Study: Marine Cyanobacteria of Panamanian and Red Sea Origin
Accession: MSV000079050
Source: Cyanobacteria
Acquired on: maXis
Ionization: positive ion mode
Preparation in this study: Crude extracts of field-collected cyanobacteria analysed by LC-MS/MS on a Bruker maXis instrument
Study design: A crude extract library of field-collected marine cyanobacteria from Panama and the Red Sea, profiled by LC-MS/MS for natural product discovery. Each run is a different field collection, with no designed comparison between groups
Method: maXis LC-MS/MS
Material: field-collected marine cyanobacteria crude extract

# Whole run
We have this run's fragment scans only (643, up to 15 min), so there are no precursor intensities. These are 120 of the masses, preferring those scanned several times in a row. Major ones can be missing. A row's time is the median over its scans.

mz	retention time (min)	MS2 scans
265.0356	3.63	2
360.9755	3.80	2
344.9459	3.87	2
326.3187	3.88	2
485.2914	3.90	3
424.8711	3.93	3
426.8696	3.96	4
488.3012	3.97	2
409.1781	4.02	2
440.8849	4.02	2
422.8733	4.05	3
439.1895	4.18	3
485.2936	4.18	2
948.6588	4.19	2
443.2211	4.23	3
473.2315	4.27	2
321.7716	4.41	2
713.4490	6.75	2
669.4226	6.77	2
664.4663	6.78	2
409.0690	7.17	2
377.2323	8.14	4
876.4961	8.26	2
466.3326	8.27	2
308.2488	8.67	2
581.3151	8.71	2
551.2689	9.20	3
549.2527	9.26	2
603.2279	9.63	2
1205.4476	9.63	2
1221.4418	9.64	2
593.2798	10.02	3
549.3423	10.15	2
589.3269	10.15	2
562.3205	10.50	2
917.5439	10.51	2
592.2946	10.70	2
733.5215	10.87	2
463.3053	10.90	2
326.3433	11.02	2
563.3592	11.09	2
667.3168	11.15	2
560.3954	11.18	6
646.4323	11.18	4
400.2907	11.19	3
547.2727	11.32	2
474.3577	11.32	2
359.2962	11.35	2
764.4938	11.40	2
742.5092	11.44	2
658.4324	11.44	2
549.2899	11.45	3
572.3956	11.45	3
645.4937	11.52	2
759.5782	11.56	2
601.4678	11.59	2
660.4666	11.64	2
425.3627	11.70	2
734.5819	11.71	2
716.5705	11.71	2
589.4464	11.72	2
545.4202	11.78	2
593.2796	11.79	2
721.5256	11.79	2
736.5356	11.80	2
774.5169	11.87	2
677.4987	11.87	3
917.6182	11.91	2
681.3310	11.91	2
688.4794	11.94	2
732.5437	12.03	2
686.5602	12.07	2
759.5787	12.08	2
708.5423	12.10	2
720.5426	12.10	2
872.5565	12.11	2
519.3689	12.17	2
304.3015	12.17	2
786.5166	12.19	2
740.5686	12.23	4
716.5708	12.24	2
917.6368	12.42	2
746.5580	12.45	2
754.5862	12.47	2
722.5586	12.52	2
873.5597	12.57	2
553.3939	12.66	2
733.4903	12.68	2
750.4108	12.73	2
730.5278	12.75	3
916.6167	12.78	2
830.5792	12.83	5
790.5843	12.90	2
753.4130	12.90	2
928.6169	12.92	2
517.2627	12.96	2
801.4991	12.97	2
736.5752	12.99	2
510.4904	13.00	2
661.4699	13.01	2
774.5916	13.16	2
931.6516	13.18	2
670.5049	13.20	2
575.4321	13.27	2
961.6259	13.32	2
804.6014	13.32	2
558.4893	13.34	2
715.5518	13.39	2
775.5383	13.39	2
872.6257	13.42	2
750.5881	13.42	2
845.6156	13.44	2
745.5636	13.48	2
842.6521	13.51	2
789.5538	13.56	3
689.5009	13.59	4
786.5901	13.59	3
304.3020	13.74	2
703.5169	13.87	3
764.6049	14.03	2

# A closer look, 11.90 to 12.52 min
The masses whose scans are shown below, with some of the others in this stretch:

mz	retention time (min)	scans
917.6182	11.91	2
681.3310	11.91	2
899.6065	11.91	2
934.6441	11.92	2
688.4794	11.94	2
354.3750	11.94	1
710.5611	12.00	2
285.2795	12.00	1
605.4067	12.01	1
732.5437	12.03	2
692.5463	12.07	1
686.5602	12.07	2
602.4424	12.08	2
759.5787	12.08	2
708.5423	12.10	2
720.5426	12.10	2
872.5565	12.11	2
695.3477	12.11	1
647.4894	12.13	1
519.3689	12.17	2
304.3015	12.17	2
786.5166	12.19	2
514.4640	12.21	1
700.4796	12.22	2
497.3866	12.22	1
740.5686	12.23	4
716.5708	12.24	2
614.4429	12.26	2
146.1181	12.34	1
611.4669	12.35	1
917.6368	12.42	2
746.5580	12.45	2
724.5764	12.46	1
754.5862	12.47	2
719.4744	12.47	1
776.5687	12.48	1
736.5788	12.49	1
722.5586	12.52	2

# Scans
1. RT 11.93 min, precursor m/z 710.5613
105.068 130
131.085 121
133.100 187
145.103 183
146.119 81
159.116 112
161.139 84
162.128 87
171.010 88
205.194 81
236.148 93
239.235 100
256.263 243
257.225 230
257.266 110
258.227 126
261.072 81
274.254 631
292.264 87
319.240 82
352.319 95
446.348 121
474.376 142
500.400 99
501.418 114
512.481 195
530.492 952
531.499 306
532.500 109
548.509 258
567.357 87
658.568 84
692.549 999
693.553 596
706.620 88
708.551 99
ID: Tentatively the lipid HexCer 35:3;O2 (C41H75NO8, [M+H]+). (p = 0.57).
Peaks:
- 131.085: C10H11+
- 133.100: C10H13+
- 146.119: C7H16NO2+
- 159.116: C12H15+
- 162.128: C11H16N+
- 205.194: C15H25+
- 236.148: C10H22NO5+
- 239.235: C16H31O+
- 256.263: C16H34NO+
- 257.225: C19H29+
- 274.254: C19H32N+
- 292.264: C19H34NO+
- 319.240: C24H31+
- 352.319: C22H42NO2+
- 446.348: C24H48NO6+
- 474.376: C26H52NO6+
- 500.400: C28H54NO6+
- 501.418: C29H57O6+
- 512.481: C35H62NO+
- 530.492: C35H64NO2+
- 548.509: C35H66NO3+
- 692.549: C41H74NO7+

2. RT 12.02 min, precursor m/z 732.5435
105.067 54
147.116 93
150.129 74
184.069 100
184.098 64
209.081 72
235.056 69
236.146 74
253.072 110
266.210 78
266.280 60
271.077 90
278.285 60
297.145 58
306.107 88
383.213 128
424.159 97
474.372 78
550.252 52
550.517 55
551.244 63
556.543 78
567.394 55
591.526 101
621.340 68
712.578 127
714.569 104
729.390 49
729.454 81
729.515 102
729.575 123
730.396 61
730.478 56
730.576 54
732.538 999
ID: Comes out with scan 1, and together they fit one molecule, C41H75NO8, as [M+H]+ there and [M+Na]+ here. So this ion is probably C41H75NNaO8+.
Peaks:
- 150.129: C10H16N+
- 184.098: C9H14NO3+
- 209.081: C11H13O4+
- 236.146: C17H18N+
- 253.072: C12H13O6+
- 567.394: C32H55O8+
- 732.538: precursor

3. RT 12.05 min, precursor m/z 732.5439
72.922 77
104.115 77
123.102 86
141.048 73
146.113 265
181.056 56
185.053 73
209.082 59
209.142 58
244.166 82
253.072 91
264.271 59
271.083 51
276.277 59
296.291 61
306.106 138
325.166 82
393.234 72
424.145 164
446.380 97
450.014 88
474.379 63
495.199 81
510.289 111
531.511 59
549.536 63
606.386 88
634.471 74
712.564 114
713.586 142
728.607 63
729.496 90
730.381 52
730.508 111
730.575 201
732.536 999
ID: Elutes with scan 1, and the two masses fit one molecule, C41H75NO8, as [M+H]+ there and [M+Na]+ here. So this ion is probably C41H75NNaO8+.

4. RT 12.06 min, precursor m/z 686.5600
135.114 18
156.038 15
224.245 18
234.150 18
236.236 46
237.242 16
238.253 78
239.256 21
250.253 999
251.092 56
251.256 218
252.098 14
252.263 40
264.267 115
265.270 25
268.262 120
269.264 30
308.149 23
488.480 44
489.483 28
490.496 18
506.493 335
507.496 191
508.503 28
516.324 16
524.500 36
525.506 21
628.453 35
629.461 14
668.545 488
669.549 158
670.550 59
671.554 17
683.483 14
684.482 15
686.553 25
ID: Tentatively the lipid HexCer 33:1;O2 (C39H75NO8, [M+H]+). (p = 0.54).
Peaks:
- 236.236: C16H30N+
- 238.253: C16H32N+
- 250.253: C17H32N+
- 251.092: C13H15O5+
- 264.267: C18H34N+
- 268.262: C17H34NO+
- 488.480: C33H62NO+
- 506.493: C33H64NO2+
- 507.496: C37H63+
- 668.545: C39H74NO7+
- 686.553: precursor

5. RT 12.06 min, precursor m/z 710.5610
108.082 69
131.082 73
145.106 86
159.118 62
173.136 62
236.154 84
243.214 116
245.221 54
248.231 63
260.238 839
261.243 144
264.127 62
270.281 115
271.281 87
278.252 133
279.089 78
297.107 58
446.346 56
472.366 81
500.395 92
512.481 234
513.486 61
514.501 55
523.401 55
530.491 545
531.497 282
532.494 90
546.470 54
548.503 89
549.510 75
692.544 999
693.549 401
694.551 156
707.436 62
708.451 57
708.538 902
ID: Probably HexCer 35:3;O2, C41H75NO8, as [M+H]+. (p = 0.74).
Peaks:
- 108.082: C7H10N+
- 159.118: C12H15+
- 260.238: C18H30N+
- 270.281: C17H36NO+
- 446.346: C24H48NO6+
- 472.366: C26H50NO6+
- 500.395: C28H54NO6+
- 512.481: C35H62NO+
- 514.501: C35H64NO+
- 523.401: C31H55O6+
- 530.491: C35H64NO2+
- 548.503: C35H66NO3+
- 692.544: C41H74NO7+

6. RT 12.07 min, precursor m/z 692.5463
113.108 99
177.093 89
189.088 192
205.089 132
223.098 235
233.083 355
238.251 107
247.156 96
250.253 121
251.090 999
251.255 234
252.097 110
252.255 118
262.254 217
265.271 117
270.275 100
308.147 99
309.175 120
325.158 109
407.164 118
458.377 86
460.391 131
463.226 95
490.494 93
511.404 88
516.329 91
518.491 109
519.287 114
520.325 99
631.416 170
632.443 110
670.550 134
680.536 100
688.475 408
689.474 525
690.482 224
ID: Ion formula probably C41H74NO7+. This ion alone may not settle the call.

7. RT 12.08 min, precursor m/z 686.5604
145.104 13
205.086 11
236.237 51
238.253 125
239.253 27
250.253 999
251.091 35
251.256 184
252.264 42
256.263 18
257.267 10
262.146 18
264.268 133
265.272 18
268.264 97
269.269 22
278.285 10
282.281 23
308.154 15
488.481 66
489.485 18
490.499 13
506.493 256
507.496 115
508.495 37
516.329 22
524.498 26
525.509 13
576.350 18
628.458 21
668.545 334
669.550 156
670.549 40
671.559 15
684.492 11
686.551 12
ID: Tentatively the lipid HexCer 33:1;O2 (C39H75NO8, [M+H]+). (p = 0.55).
Peaks:
- 236.237: C16H30N+
- 238.253: C16H32N+
- 250.253: C17H32N+
- 264.268: C18H34N+
- 268.264: C17H34NO+
- 488.481: C33H62NO+
- 506.493: C33H64NO2+
- 668.545: C39H74NO7+
- 686.551: precursor

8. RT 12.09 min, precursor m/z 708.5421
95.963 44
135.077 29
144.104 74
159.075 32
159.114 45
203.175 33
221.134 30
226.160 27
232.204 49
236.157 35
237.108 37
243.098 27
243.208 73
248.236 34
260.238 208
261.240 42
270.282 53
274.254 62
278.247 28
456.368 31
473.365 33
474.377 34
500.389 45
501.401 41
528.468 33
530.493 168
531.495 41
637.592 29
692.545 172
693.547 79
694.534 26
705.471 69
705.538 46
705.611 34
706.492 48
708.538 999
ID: Appears at about the same time as scan 4, and the two masses fit one molecule, C39H75NO8, as [M+H]+ there and [M+Na]+ here. Tentatively the lipid HexCer 33:1;O2 (C39H75NO8, [M+Na]+). This ion alone may not settle the call. (p = 0.51).
Peaks:
- 135.077: C7H12NaO+
- 221.134: C17H17+
- 226.160: C16H20N+
- 237.108: C11H18NaO4+
- 260.238: C18H30N+
- 270.282: C17H36NO+
- 473.365: C28H50NaO4+
- 474.377: C26H52NO6+
- 708.538: precursor

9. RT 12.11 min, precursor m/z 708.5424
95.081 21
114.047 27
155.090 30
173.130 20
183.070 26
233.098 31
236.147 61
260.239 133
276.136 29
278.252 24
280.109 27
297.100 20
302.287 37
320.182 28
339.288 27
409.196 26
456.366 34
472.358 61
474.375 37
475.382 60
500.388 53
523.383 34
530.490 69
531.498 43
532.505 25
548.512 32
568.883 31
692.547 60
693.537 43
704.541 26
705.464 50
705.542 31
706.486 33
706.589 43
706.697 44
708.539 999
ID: Elutes with scan 4, and together they fit one molecule, C39H75NO8, as [M+H]+ there and [M+Na]+ here. Probably HexCer 33:1;O2, C39H75NO8, as [M+Na]+. This ion alone may not settle the call. (p = 0.88).
Peaks:
- 236.147: C10H22NO5+
- 260.239: C18H30N+
- 302.287: C21H36N+
- 472.358: C24H51NNaO6+
- 474.375: C26H52NO6+
- 500.388: C26H55NNaO6+
- 531.498: C32H67O5+
- 532.505: C33H67NNaO2+
- 708.539: precursor

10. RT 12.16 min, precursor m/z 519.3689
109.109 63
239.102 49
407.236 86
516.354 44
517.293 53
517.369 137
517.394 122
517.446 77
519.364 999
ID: Ion formula probably C29H52NaO6+. A better scan would help confirm this.

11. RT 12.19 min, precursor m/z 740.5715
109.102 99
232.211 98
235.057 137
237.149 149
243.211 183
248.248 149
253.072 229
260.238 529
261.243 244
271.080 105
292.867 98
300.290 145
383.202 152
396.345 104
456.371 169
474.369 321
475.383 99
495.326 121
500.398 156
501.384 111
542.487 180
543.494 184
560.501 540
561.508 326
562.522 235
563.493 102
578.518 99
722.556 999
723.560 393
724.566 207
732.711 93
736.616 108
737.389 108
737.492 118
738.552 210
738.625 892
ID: Ion formula probably C42H78NO9+. (p = 0.58).
Peaks:
- 109.102: C8H13+
- 237.149: C14H21O3+
- 243.211: C18H27+
- 253.072: C12H13O6+
- 260.238: C18H30N+
- 271.080: C12H15O7+
- 300.290: C18H38NO2+
- 396.345: C24H46NO3+
- 456.371: C26H50NO5+
- 475.383: C30H51O4+
- 500.398: C28H54NO6+
- 501.384: C28H53O7+
- 560.501: C36H66NO3+
- 562.522: C36H68NO3+
- 563.493: C32H67O7+
- 578.518: C36H68NO4+
- 722.556: C42H76NO8+

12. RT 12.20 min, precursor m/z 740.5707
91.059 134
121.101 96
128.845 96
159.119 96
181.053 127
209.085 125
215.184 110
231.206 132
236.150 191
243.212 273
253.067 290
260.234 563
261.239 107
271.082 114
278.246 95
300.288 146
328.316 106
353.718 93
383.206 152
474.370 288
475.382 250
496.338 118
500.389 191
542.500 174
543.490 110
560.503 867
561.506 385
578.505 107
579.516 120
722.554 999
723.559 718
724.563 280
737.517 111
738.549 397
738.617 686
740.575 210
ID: Ion formula probably C42H78NO9+. (p = 0.64).
Peaks:
- 121.101: C9H13+
- 159.119: C12H15+
- 236.150: C10H22NO5+
- 243.212: C18H27+
- 271.082: C12H15O7+
- 278.246: C18H32NO+
- 300.288: C18H38NO2+
- 383.206: C20H31O7+
- 475.382: C30H51O4+
- 500.389: C28H54NO6+
- 543.490: C40H63+
- 560.503: C36H66NO3+
- 579.516: C40H67O2+
- 722.554: C42H76NO8+
- 740.575: precursor

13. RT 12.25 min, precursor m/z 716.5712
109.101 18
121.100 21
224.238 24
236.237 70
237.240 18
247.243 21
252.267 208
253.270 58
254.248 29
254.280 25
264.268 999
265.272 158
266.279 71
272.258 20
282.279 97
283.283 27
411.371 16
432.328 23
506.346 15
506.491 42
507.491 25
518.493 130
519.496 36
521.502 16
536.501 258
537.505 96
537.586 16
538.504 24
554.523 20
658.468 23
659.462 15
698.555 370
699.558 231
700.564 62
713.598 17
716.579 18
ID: Likely formula C40H77NO9 ([M+H]+, ion C40H78NO9+). (p = 0.97). Class: Sphingolipids.
Peaks:
- 236.237: C16H30N+
- 252.267: C17H34N+
- 264.268: C18H34N+
- 282.279: C18H36NO+
- 506.491: C33H64NO2+
- 518.493: C34H64NO2+
- 536.501: C34H66NO3+
- 698.555: C40H76NO8+

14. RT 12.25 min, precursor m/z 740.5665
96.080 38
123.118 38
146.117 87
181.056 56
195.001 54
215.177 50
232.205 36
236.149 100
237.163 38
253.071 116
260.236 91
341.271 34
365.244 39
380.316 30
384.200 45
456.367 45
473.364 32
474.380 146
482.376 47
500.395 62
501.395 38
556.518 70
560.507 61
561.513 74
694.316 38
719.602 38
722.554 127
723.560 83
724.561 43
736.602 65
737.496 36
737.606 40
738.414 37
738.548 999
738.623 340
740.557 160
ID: Ion formula probably C42H78NO9+.

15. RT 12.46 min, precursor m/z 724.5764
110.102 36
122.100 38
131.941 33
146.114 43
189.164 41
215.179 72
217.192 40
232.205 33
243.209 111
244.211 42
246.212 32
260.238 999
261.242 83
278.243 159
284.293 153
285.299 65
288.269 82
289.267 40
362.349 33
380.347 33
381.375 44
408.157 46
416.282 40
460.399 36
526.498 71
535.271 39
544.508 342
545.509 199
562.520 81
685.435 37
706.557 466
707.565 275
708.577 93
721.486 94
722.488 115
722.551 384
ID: Tentatively the lipid HexCer 36:3;O2 (C42H77NO8, [M+H]+). (p = 0.56).
Peaks:
- 189.164: C14H21+
- 215.179: C16H23+
- 243.209: C18H27+
- 260.238: C18H30N+
- 284.293: C18H38NO+
- 288.269: C20H34N+
- 381.375: C25H49O2+
- 526.498: C36H64NO+
- 544.508: C36H66NO2+
- 562.520: C36H68NO3+
- 706.557: C42H76NO7+

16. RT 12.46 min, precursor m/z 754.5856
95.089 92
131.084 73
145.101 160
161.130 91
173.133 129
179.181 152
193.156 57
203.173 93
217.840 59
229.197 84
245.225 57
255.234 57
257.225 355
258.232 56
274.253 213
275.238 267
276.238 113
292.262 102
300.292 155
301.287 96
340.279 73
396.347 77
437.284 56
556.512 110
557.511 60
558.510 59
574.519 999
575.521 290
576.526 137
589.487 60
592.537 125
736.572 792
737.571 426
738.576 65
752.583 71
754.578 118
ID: Likely formula C43H79NO9 ([M+H]+, ion C43H80NO9+). (p = 0.84).
Peaks:
- 131.084: C10H11+
- 145.101: C11H13+
- 173.133: C13H17+
- 179.181: C13H23+
- 229.197: C17H25+
- 245.225: C18H29+
- 255.234: C16H31O2+
- 257.225: C19H29+
- 274.253: C19H32N+
- 275.238: C19H31O+
- 292.262: C19H34NO+
- 300.292: C18H38NO2+
- 301.287: C22H37+
- 396.347: C24H46NO3+
- 556.512: C37H66NO2+
- 574.519: C37H68NO3+
- 589.487: C37H65O5+
- 592.537: C37H70NO4+
- 736.572: C43H78NO8+
- 754.578: precursor

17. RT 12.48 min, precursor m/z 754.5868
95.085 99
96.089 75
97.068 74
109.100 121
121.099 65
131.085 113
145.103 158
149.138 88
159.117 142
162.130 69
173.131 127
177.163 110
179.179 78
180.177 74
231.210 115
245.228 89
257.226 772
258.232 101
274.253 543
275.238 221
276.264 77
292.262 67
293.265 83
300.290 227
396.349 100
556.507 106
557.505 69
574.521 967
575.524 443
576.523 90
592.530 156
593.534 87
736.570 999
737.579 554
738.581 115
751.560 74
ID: Likely formula C43H79NO9 ([M+H]+, ion C43H80NO9+). (p = 0.85). Class: Sphingolipids.
Peaks:
- 95.085: C7H11+
- 109.100: C8H13+
- 131.085: C10H11+
- 145.103: C11H13+
- 159.117: C12H15+
- 173.131: C13H17+
- 177.163: C13H21+
- 179.179: C13H23+
- 180.177: C12H22N+
- 231.210: C17H27+
- 245.228: C18H29+
- 257.226: C19H29+
- 274.253: C19H32N+
- 275.238: C19H31O+
- 292.262: C19H34NO+
- 300.290: C18H38NO2+
- 396.349: C24H46NO3+
- 556.507: C37H66NO2+
- 557.505: C41H65+
- 574.521: C37H68NO3+
- 592.530: C37H70NO4+
- 593.534: C41H69O2+
- 736.570: C43H78NO8+

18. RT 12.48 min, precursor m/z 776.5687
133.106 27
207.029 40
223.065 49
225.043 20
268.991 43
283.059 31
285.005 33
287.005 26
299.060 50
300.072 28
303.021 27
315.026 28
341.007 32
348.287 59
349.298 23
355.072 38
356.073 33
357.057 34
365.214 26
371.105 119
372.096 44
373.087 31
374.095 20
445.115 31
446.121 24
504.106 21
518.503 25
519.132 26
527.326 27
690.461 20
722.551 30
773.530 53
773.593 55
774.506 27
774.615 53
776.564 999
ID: Comes out with scan 16, and together they fit one molecule, C43H79NO9, as [M+H]+ there and [M+Na]+ here. The ion is then C43H79NNaO9+.

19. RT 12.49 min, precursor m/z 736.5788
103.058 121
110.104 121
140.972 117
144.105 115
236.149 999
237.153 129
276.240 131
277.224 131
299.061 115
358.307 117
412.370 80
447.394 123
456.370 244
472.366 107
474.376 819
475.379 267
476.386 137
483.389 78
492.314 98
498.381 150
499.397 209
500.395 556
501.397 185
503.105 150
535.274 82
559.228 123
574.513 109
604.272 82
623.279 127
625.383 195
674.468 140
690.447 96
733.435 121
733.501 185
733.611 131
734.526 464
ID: Ion formula probably C43H78NO8+. This ion alone may not settle the call. (p = 0.59).
Peaks:
- 236.149: C10H22NO5+
- 456.370: C26H50NO5+
- 472.366: C26H50NO6+
- 474.376: C26H52NO6+
- 498.381: C28H52NO6+
- 499.397: C29H55O6+
- 500.395: C28H54NO6+

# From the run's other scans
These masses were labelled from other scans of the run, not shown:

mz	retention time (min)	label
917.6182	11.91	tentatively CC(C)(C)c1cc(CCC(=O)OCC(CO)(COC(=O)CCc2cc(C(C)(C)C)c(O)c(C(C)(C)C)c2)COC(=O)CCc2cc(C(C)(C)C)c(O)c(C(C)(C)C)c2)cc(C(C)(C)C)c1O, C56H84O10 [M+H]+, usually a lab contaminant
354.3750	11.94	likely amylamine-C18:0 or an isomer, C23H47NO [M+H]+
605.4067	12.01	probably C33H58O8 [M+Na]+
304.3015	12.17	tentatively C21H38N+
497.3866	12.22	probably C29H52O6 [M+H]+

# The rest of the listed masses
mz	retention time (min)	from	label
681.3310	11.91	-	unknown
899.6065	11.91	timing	probably [M+H-H2O]+ of the molecule that gives 917.6182 (C56H84O10), usually a lab contaminant
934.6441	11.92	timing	probably [M+NH4]+ of the molecule that gives 917.6182 (C56H84O10), usually a lab contaminant
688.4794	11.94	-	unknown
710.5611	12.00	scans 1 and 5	likely HexCer 35:3;O2, C41H75NO8 [M+H]+
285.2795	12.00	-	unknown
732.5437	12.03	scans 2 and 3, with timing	probably [M+Na]+ of the molecule that gives 710.5611 (likely HexCer 35:3;O2)
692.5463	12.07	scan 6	tentatively C41H74NO7+
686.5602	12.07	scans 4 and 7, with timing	probably [M+H]+ of the molecule that gives 708.5423 (likely HexCer 33:1;O2)
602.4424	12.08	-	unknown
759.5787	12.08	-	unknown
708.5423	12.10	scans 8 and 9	likely HexCer 33:1;O2, C39H75NO8 [M+Na]+
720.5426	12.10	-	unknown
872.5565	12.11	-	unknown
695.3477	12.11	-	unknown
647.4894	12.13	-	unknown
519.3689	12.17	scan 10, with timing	probably [M+Na]+ of the molecule that gives 497.3866 (C29H52O6)
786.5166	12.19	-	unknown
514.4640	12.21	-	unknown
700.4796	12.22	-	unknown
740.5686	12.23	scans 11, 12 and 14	tentatively C42H78NO9+
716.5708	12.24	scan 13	probably C40H77NO9 [M+H]+
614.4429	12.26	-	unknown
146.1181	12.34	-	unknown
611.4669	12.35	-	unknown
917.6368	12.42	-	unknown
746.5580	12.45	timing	probably [M+Na]+ of the molecule that gives 724.5764 (tentatively HexCer 36:3;O2)
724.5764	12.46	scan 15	tentatively HexCer 36:3;O2, C42H77NO8 [M+H]+
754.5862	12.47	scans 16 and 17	probably C43H79NO9 [M+H]+
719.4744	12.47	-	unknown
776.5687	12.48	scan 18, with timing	probably [M+Na]+ of the molecule that gives 754.5862 (C43H79NO9)
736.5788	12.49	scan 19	tentatively C43H78NO8+
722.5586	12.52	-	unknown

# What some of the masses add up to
- At 11.91 min, 3 masses probably come from one molecule, tentatively CC(C)(C)c1cc(CCC(=O)OCC(CO)(COC(=O)CCc2cc(C(C)(C)C)c(O)c(C(C)(C)C)c2)COC(=O)CCc2cc(C(C)(C)C)c(O)c(C(C)(C)C)c2)cc(C(C)(C)C)c1O (C56H84O10), usually a lab contaminant: 917.6182 [M+H]+, 934.6441 [M+NH4]+ and 899.6065 [M+H-H2O]+.
- At 12.00 min, 2 masses probably come from one molecule, likely HexCer 35:3;O2 (C41H75NO8): 710.5611 [M+H]+ and 732.5437 [M+Na]+.
- At 12.10 min, 2 masses probably come from one molecule, likely HexCer 33:1;O2 (C39H75NO8): 708.5423 [M+Na]+ and 686.5602 [M+H]+.
- At 12.22 min, 2 masses probably come from one molecule, C29H52O6: 497.3866 [M+H]+ and 519.3689 [M+Na]+.
- At 12.46 min, 2 masses probably come from one molecule, tentatively HexCer 36:3;O2 (C42H77NO8): 724.5764 [M+H]+ and 746.5580 [M+Na]+.
- At 12.47 min, 2 masses probably come from one molecule, C43H79NO9: 754.5862 [M+H]+ and 776.5687 [M+Na]+.